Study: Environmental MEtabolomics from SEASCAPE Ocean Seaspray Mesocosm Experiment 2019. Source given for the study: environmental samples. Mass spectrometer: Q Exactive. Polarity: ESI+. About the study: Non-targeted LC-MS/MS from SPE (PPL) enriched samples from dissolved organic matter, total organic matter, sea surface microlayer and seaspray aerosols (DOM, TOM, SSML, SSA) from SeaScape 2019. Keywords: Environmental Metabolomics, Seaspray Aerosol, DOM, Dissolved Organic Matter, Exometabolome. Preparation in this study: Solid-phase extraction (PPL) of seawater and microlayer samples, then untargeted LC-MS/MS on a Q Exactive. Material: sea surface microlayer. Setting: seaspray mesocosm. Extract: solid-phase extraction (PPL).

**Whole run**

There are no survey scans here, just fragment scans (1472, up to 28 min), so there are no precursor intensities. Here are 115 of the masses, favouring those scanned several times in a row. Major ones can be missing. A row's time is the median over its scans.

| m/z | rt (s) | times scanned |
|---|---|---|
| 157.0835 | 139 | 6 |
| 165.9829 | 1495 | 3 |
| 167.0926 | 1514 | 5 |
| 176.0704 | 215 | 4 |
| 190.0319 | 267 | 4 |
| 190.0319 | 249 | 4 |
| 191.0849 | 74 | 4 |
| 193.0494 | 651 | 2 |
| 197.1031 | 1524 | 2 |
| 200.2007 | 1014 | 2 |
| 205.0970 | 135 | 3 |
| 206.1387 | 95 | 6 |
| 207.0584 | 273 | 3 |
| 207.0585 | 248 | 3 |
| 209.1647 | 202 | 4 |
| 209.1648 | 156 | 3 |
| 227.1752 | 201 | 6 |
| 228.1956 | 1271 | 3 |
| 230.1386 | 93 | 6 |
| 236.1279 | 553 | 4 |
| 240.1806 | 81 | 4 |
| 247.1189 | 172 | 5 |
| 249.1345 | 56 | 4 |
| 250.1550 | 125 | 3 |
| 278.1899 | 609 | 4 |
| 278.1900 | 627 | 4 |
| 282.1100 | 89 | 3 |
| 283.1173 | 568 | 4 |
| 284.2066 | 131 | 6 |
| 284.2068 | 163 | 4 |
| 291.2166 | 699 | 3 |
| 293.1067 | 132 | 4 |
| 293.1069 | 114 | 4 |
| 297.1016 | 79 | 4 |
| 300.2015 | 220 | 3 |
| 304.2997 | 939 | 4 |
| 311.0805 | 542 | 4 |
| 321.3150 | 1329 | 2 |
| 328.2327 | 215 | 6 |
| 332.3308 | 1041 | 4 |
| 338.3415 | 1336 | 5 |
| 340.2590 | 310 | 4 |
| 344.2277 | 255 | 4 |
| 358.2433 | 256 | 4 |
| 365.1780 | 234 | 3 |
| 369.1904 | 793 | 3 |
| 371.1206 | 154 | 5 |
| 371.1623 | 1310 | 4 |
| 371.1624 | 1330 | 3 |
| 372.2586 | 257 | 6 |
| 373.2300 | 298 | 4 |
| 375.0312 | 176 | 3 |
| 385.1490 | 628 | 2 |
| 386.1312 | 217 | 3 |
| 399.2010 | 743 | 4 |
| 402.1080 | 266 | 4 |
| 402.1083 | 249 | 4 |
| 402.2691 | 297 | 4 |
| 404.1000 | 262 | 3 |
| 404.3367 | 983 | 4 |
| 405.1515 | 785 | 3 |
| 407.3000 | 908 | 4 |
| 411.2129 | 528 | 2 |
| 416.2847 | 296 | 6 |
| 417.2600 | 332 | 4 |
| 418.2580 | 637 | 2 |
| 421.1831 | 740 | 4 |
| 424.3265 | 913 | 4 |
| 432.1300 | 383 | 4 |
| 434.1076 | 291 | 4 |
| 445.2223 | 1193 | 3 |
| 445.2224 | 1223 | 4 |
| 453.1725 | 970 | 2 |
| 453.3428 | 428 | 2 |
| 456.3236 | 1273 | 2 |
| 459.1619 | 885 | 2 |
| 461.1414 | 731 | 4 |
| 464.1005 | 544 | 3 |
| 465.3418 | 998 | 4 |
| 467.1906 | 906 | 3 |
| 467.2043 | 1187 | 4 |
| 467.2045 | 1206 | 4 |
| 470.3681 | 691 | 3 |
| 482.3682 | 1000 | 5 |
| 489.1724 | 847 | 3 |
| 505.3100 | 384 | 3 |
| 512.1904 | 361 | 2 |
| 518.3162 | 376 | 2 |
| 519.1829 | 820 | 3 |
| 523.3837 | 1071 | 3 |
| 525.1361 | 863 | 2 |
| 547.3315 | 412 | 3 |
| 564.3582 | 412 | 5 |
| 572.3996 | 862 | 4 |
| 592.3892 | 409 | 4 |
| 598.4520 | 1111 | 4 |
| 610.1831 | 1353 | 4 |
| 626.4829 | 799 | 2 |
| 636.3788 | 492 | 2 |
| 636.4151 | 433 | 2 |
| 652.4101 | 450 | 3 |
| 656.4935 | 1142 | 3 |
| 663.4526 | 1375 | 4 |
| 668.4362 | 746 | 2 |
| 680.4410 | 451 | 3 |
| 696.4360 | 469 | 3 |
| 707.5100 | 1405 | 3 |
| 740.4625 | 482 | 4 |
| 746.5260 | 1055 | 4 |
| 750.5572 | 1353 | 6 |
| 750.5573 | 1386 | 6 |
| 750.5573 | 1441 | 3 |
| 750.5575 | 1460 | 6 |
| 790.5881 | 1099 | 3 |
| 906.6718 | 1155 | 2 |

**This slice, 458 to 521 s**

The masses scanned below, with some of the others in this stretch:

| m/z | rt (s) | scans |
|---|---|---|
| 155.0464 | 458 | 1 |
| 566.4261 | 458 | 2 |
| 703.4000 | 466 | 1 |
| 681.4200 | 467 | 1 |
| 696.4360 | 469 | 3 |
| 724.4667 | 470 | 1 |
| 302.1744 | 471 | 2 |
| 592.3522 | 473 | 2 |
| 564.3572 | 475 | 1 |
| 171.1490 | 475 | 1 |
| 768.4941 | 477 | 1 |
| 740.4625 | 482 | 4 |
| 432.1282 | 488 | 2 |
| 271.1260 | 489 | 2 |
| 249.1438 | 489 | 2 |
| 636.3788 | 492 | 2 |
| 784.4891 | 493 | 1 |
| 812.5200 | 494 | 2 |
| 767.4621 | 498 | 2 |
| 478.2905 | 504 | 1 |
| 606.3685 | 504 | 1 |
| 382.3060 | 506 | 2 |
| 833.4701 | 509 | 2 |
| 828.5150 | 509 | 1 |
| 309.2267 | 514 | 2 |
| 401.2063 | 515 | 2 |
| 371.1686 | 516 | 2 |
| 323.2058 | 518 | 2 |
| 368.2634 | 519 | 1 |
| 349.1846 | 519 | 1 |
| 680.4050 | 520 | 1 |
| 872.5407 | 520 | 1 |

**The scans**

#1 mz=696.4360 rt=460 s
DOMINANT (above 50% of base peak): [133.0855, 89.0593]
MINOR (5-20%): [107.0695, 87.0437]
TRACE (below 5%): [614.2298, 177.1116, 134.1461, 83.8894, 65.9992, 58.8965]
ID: Likely HO-PEG15-OH, OCCOCCOCCOCCOCCOCCOCCOCCOCCOCCOCCOCCOCCOCCOCCO (C30H62O16, [M+NH4]+). Confidence 0.88.
Peaks: 87.0437 C4H7O2+ | 89.0593 C4H9O2+ from *CCOCCO | 107.0695 C4H11O3+ from *OCCOCCO | 133.0855 C6H13O3+ from *CCOCCOCCO | 177.1116 C8H17O4+ from *CCOCCOCCOCCO
Chance of each structure for C30H62O16 [M+NH4]+: HO-PEG15-OH, OCCOCCOCCOCCOCCOCCOCCOCCOCCOCCOCCOCCOCCOCCOCCO, p=88% | other, p=12%

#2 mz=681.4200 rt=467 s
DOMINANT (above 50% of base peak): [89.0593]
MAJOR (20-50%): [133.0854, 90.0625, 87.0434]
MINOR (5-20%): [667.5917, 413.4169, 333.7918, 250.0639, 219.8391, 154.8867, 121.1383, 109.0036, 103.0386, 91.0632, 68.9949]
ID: Low-mass fragments fit 133.0854 C6H13O3+, 103.0386 C4H7O3+, 89.0593 C4H9O2+, 87.0434 C4H7O2+. Often a marker: 133.0854 (polyethylene glycol unit), 89.0593 (polyethylene glycol unit); isomers are possible. No confident formula. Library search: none.

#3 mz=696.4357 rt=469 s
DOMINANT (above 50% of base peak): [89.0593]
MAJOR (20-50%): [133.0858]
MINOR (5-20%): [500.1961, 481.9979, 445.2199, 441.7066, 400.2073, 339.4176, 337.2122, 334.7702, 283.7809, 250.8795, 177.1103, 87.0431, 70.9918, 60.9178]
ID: Ion formula probably C30H66NO16+. This ion alone may not settle the call. Confidence 0.69.
Peaks: 87.0431 C4H7O2+ | 89.0593 C4H9O2+ | 133.0858 C6H13O3+

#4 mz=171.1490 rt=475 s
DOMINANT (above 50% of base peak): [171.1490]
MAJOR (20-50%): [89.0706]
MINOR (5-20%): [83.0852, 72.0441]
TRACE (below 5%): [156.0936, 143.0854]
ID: Ion C9H19N2O+, likely [M+H]+ of C9H18N2O; structure open. Confidence 0.90.
Peaks: 72.0441 C3H6NO+ (loss of C6H13N) | 83.0852 C6H11+ (loss of C3H8N2O) | 89.0706 C3H9N2O+ (loss of C6H10) | 171.1490 C9H19N2O+ (precursor)
Chance of each structure for C9H18N2O [M+H]+: 3-Cyclohexyl-1,1-dimethylurea, CN(C)C(=O)NC1CCCCC1, p=28% | other, p=72%

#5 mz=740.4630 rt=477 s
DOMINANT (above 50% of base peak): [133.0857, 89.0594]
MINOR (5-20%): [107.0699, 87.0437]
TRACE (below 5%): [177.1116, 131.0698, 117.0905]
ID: Likely HO-PEG16-OH, OCCOCCOCCOCCOCCOCCOCCOCCOCCOCCOCCOCCOCCOCCOCCOCCO (C32H66O17, [M+NH4]+). Confidence 0.84.
Peaks: 87.0437 C4H7O2+ | 89.0594 C4H9O2+ from *CCOCCO | 107.0699 C4H11O3+ from *OCCOCCO | 131.0698 C6H11O3+ | 133.0857 C6H13O3+ from *CCOCCOCCO | 177.1116 C8H17O4+ from *CCOCCOCCOCCO
Chance of each structure for C32H66O17 [M+NH4]+: HO-PEG16-OH, OCCOCCOCCOCCOCCOCCOCCOCCOCCOCCOCCOCCOCCOCCOCCOCCO, p=84% | other, p=16%

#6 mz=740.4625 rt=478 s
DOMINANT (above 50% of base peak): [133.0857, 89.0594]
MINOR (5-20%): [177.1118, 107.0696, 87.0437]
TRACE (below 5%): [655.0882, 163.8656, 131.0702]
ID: Likely HO-PEG16-OH, OCCOCCOCCOCCOCCOCCOCCOCCOCCOCCOCCOCCOCCOCCOCCOCCO (C32H66O17, [M+NH4]+). Confidence 0.83. Likely class: Organooxygen compounds.
Peaks: 87.0437 C4H7O2+ | 89.0594 C4H9O2+ from *CCOCCO | 107.0696 C4H11O3+ from *OCCOCCO | 133.0857 C6H13O3+ from *CCOCCOCCO | 177.1118 C8H17O4+ from *CCOCCOCCOCCO
Chance of each structure for C32H66O17 [M+NH4]+: HO-PEG16-OH, OCCOCCOCCOCCOCCOCCOCCOCCOCCOCCOCCOCCOCCOCCOCCOCCO, p=83% | other, p=17%

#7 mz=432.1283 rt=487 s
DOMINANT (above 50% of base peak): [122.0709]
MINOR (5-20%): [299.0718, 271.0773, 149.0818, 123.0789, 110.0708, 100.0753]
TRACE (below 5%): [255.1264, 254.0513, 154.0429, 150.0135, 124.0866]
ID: Low-mass fragments fit 149.0818 C7H9N4+, 122.0709 C6H8N3+, 110.0708 C5H8N3+, 100.0753 C5H10NO+. No confident formula. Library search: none.

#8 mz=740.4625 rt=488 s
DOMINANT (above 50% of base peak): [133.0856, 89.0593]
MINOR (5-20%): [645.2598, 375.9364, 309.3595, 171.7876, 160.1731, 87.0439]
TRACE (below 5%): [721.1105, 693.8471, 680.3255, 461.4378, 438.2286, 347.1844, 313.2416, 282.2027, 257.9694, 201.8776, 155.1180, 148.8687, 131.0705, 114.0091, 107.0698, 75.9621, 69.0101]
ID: Tentatively HO-PEG16-OH, OCCOCCOCCOCCOCCOCCOCCOCCOCCOCCOCCOCCOCCOCCOCCOCCO (C32H66O17, [M+NH4]+). A better scan would help confirm this. Confidence 0.59.
Peaks: 87.0439 C4H7O2+ | 89.0593 C4H9O2+ | 107.0698 C4H11O3+ | 131.0705 C6H11O3+ | 133.0856 C6H13O3+ | 347.1844 C20H27O5+
Chance of each structure for C32H66O17 [M+NH4]+: HO-PEG16-OH, OCCOCCOCCOCCOCCOCCOCCOCCOCCOCCOCCOCCOCCOCCOCCOCCO, p=59% | other, p=41%

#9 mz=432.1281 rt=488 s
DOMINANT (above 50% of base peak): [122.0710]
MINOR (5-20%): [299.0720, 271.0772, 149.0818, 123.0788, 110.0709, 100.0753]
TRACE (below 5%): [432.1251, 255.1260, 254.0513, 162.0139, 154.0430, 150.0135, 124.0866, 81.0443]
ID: Low-mass fragments fit 149.0818 C7H9N4+, 122.0710 C6H8N3+, 110.0709 C5H8N3+, 100.0753 C5H10NO+. No confident formula. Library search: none.

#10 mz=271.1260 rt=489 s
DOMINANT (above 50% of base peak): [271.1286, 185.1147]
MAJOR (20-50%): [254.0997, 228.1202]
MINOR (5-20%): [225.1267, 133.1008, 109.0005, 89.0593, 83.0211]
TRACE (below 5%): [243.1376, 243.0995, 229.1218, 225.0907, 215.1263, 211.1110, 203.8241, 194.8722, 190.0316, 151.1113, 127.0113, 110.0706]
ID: Precursor loses NH3 to 254.0997, HNCO to 228.1202. Tentative formulas, best first: C10H20N2NaO5+ 0.57. The first would be C10H20N2O5 as [M+Na]+. Under C10H20N2NaO5+: fragment formulas: 254.0997 C10H17NNaO5+, 228.1202 C9H19NNaO4+, 185.1147 C8H18NaO3+, 133.1008 C10H13+, 127.0113 C2H4N2NaO3+, 109.0005 C2H2N2NaO2+, 89.0593 C4H9O2+. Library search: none.

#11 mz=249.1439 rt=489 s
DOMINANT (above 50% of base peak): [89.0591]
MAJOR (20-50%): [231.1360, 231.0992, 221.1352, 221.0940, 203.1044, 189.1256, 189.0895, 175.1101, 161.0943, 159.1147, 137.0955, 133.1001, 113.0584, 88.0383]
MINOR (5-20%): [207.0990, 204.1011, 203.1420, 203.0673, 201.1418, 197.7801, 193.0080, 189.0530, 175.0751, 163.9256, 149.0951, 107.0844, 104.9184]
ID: Low-mass fragments fit 137.0955 C9H13O+, 89.0591 C4H9O2+. Often a marker: 89.0591 (polyethylene glycol unit); isomers are possible. No confident formula. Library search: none.

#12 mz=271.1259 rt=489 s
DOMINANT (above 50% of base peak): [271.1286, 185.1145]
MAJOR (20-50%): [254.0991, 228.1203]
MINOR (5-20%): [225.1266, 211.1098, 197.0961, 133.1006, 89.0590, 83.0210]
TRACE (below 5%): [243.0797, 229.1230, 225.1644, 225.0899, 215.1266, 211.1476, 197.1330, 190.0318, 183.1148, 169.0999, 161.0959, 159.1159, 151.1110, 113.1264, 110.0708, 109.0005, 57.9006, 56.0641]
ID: Precursor loses NH3 to 254.0991, HNCO to 228.1203. Low-mass fragments fit 133.1006 C10H13+, 89.0590 C4H9O2+. Tentative formulas, best first: C10H20N2NaO5+ 0.35. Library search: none.

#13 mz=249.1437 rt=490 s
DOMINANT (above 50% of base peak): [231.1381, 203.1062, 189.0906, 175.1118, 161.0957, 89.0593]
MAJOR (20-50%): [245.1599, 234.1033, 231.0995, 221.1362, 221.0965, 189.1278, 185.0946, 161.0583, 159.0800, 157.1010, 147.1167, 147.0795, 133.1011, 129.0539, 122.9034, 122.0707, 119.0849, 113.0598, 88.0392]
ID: Ion formula probably C10H21N2O5+. A better scan would help confirm this.

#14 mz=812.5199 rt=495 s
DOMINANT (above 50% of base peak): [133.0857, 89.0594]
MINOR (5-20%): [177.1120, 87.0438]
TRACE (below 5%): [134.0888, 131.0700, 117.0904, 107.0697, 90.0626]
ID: Ion C36H78NO18+, likely [M+NH4]+ of C36H74O18; structure open. Confidence 0.88.
Peaks: 87.0438 C4H7O2+ | 89.0594 C4H9O2+ | 133.0857 C6H13O3+ | 177.1120 C8H17O4+

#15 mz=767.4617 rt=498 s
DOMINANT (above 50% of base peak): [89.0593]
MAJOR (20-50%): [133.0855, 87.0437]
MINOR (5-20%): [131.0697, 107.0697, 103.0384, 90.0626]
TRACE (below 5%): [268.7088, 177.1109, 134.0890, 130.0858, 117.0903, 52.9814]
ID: Likely HO-PEG17-OH, OCCOCCOCCOCCOCCOCCOCCOCCOCCOCCOCCOCCOCCOCCOCCOCCOCCO (C34H70O18, [M+H]+). Confidence 0.79.
Peaks: 87.0437 C4H7O2+ | 89.0593 C4H9O2+ from *CCOCCO | 103.0384 C4H7O3+ | 107.0697 C4H11O3+ from *OCCOCCO | 131.0697 C6H11O3+ | 133.0855 C6H13O3+ from *CCOCCOCCO
Chance of each structure for C34H70O18 [M+H]+: HO-PEG17-OH, OCCOCCOCCOCCOCCOCCOCCOCCOCCOCCOCCOCCOCCOCCOCCOCCOCCO, p=79% | other, p=21%

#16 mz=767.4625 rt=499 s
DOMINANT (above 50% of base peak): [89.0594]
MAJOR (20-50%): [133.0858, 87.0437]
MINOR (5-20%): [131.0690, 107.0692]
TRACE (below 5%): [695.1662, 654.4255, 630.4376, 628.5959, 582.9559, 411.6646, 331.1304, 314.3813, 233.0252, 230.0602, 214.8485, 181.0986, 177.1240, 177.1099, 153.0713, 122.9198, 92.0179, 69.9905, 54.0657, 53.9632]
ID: Ion formula probably C34H71O18+. This ion alone may not settle the call. Confidence 0.65.
Peaks: 87.0437 C4H7O2+ | 89.0594 C4H9O2+ | 107.0692 C4H11O3+ | 131.0690 C6H11O3+ | 133.0858 C6H13O3+

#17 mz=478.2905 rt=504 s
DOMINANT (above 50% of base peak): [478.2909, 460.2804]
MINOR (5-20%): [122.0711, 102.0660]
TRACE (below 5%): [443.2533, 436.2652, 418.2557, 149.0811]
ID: Ion C25H40N3O6+, likely [M+H]+ of C25H39N3O6; structure open. Confidence 0.84.
Peaks: 102.0660 C3H8N3O+ | 122.0711 C6H8N3+ | 443.2533 C25H35N2O5+ (loss of H2O + NH3) | 460.2804 C25H38N3O5+ (loss of H2O) | 478.2909 C25H40N3O6+ (precursor)

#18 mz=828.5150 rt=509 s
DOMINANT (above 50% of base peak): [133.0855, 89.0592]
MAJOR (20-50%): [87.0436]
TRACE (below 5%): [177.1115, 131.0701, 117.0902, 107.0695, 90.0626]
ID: Likely OCCOCCOCCOCCOCCOCCOCCOCCOCCOCCOCCOCCOCCOCCOCCOCCOCCOCCO (C36H74O19, [M+NH4]+). Confidence 0.70. Likely class: Organooxygen compounds.
Peaks: 87.0436 C4H7O2+ | 89.0592 C4H9O2+ from *CCOCCO | 131.0701 C6H11O3+ | 133.0855 C6H13O3+ from *CCOCCOCCO | 177.1115 C8H17O4+ from *CCOCCOCCOCCO
Chance of each structure for C36H74O19 [M+NH4]+: OCCOCCOCCOCCOCCOCCOCCOCCOCCOCCOCCOCCOCCOCCOCCOCCOCCOCCO, p=70% | other, p=30%

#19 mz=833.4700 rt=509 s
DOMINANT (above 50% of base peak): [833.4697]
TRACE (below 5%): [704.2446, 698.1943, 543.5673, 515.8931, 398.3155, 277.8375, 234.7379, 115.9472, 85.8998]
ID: Appears at about the same time as scan 18, and together they fit one molecule, C36H74O19, as [M+NH4]+ there and [M+Na]+ here. That would make the ion C36H74NaO19+.

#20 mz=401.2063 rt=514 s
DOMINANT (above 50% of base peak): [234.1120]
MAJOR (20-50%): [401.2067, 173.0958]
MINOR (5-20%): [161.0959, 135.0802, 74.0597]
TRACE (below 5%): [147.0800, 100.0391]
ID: Ion C22H29N2O5+, likely [M+H]+ of C22H28N2O5; structure open. Confidence 0.88.
Peaks: 74.0597 C3H8NO+ | 135.0802 C9H11O+ | 161.0959 C11H13O+ | 173.0958 C12H13O+ | 234.1120 C13H16NO3+ | 401.2067 C22H29N2O5+ (precursor)
Chance of each structure for C22H28N2O5 [M+H]+: CC(Cc1ccc(OCC2CNC(=O)O2)cc1)NCC(O)COc1ccccc1 (in silico), p=20% | other, p=80%

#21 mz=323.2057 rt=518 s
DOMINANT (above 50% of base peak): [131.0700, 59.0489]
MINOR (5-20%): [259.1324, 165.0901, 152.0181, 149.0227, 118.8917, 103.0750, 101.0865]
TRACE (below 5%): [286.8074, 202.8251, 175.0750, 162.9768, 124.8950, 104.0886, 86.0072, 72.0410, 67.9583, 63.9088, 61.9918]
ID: Ion C15H31O7+, likely [M+H]+ of C15H30O7; structure open. A better scan would help confirm this. Confidence 0.81.
Peaks: 59.0489 C3H7O+ | 103.0750 C5H11O2+ | 131.0700 C6H11O3+ | 165.0901 C10H13O2+ | 175.0750 C11H11O2+

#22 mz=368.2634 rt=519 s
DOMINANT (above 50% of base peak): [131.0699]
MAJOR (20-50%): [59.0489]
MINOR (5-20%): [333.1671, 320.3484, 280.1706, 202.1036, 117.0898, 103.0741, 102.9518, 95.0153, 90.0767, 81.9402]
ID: Ion C17H38NO7+, likely [M+NH4]+ of C17H34O7; structure open. Confidence 0.92. Likely class: Organooxygen compounds. A better scan would help confirm this.
Peaks: 59.0489 C3H7O+ | 117.0898 C6H13O2+ | 131.0699 C6H11O3+

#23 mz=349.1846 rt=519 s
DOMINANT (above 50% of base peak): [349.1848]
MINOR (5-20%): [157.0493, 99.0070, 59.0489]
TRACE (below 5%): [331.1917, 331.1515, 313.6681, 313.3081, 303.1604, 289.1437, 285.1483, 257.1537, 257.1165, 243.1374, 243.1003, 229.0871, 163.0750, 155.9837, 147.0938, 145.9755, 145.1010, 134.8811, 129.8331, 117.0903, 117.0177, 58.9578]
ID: Ion formula probably C16H29O8+. A better scan would help confirm this.

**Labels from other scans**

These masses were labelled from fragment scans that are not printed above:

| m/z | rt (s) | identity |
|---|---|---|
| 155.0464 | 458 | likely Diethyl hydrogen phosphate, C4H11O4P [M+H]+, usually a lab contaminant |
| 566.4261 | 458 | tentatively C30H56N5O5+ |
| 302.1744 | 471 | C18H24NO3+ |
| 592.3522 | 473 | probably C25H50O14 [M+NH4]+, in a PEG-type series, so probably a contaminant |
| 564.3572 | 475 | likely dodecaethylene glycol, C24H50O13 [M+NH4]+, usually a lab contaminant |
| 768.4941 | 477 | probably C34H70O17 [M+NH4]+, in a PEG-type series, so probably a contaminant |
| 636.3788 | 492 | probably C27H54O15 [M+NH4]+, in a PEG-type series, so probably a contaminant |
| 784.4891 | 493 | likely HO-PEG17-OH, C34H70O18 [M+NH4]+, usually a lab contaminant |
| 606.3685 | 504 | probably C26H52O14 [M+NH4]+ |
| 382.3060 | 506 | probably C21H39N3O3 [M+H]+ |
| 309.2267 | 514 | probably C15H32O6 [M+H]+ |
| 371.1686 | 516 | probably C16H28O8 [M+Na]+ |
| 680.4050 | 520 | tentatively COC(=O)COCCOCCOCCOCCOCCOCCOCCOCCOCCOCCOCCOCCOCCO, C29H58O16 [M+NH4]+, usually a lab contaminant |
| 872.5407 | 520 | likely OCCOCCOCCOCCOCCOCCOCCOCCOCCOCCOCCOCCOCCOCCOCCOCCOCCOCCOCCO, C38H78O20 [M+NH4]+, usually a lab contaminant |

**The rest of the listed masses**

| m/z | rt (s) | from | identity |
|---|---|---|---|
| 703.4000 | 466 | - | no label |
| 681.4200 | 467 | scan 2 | no label |
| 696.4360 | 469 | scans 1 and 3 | likely HO-PEG15-OH, C30H62O16 [M+NH4]+, usually a lab contaminant |
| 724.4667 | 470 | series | probably an ethoxylated polymer, one of a series 44.026 Da apart in neutral mass |
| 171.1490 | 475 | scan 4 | probably C9H18N2O [M+H]+ |
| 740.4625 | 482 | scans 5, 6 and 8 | likely HO-PEG16-OH, C32H66O17 [M+NH4]+, usually a lab contaminant |
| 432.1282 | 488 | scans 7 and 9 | no label |
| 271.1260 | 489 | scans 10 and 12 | no label |
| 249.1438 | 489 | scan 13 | tentatively C10H21N2O5+ |
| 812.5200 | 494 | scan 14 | probably C36H74O18 [M+NH4]+, in a PEG-type series, so probably a contaminant |
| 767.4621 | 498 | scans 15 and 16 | likely HO-PEG17-OH, C34H70O18 [M+H]+, usually a lab contaminant |
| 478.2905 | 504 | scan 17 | probably C25H39N3O6 [M+H]+ |
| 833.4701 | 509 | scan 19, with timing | probably [M+Na]+ of the molecule that gives 828.5150 (C36H74O19), usually a lab contaminant |
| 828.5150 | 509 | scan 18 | likely OCCOCCOCCOCCOCCOCCOCCOCCOCCOCCOCCOCCOCCOCCOCCOCCOCCOCCO, C36H74O19 [M+NH4]+, usually a lab contaminant |
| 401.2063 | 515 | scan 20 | probably C22H28N2O5 [M+H]+ |
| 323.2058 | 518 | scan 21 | probably C15H30O7 [M+H]+ |
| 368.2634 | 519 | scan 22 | probably C17H34O7 [M+NH4]+ |
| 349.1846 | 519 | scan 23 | tentatively C16H29O8+ |

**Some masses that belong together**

- At 509 s, 2 masses probably come from one molecule, likely OCCOCCOCCOCCOCCOCCOCCOCCOCCOCCOCCOCCOCCOCCOCCOCCOCCOCCO (C36H74O19), usually a lab contaminant: 828.5150 [M+NH4]+ and 833.4701 [M+Na]+.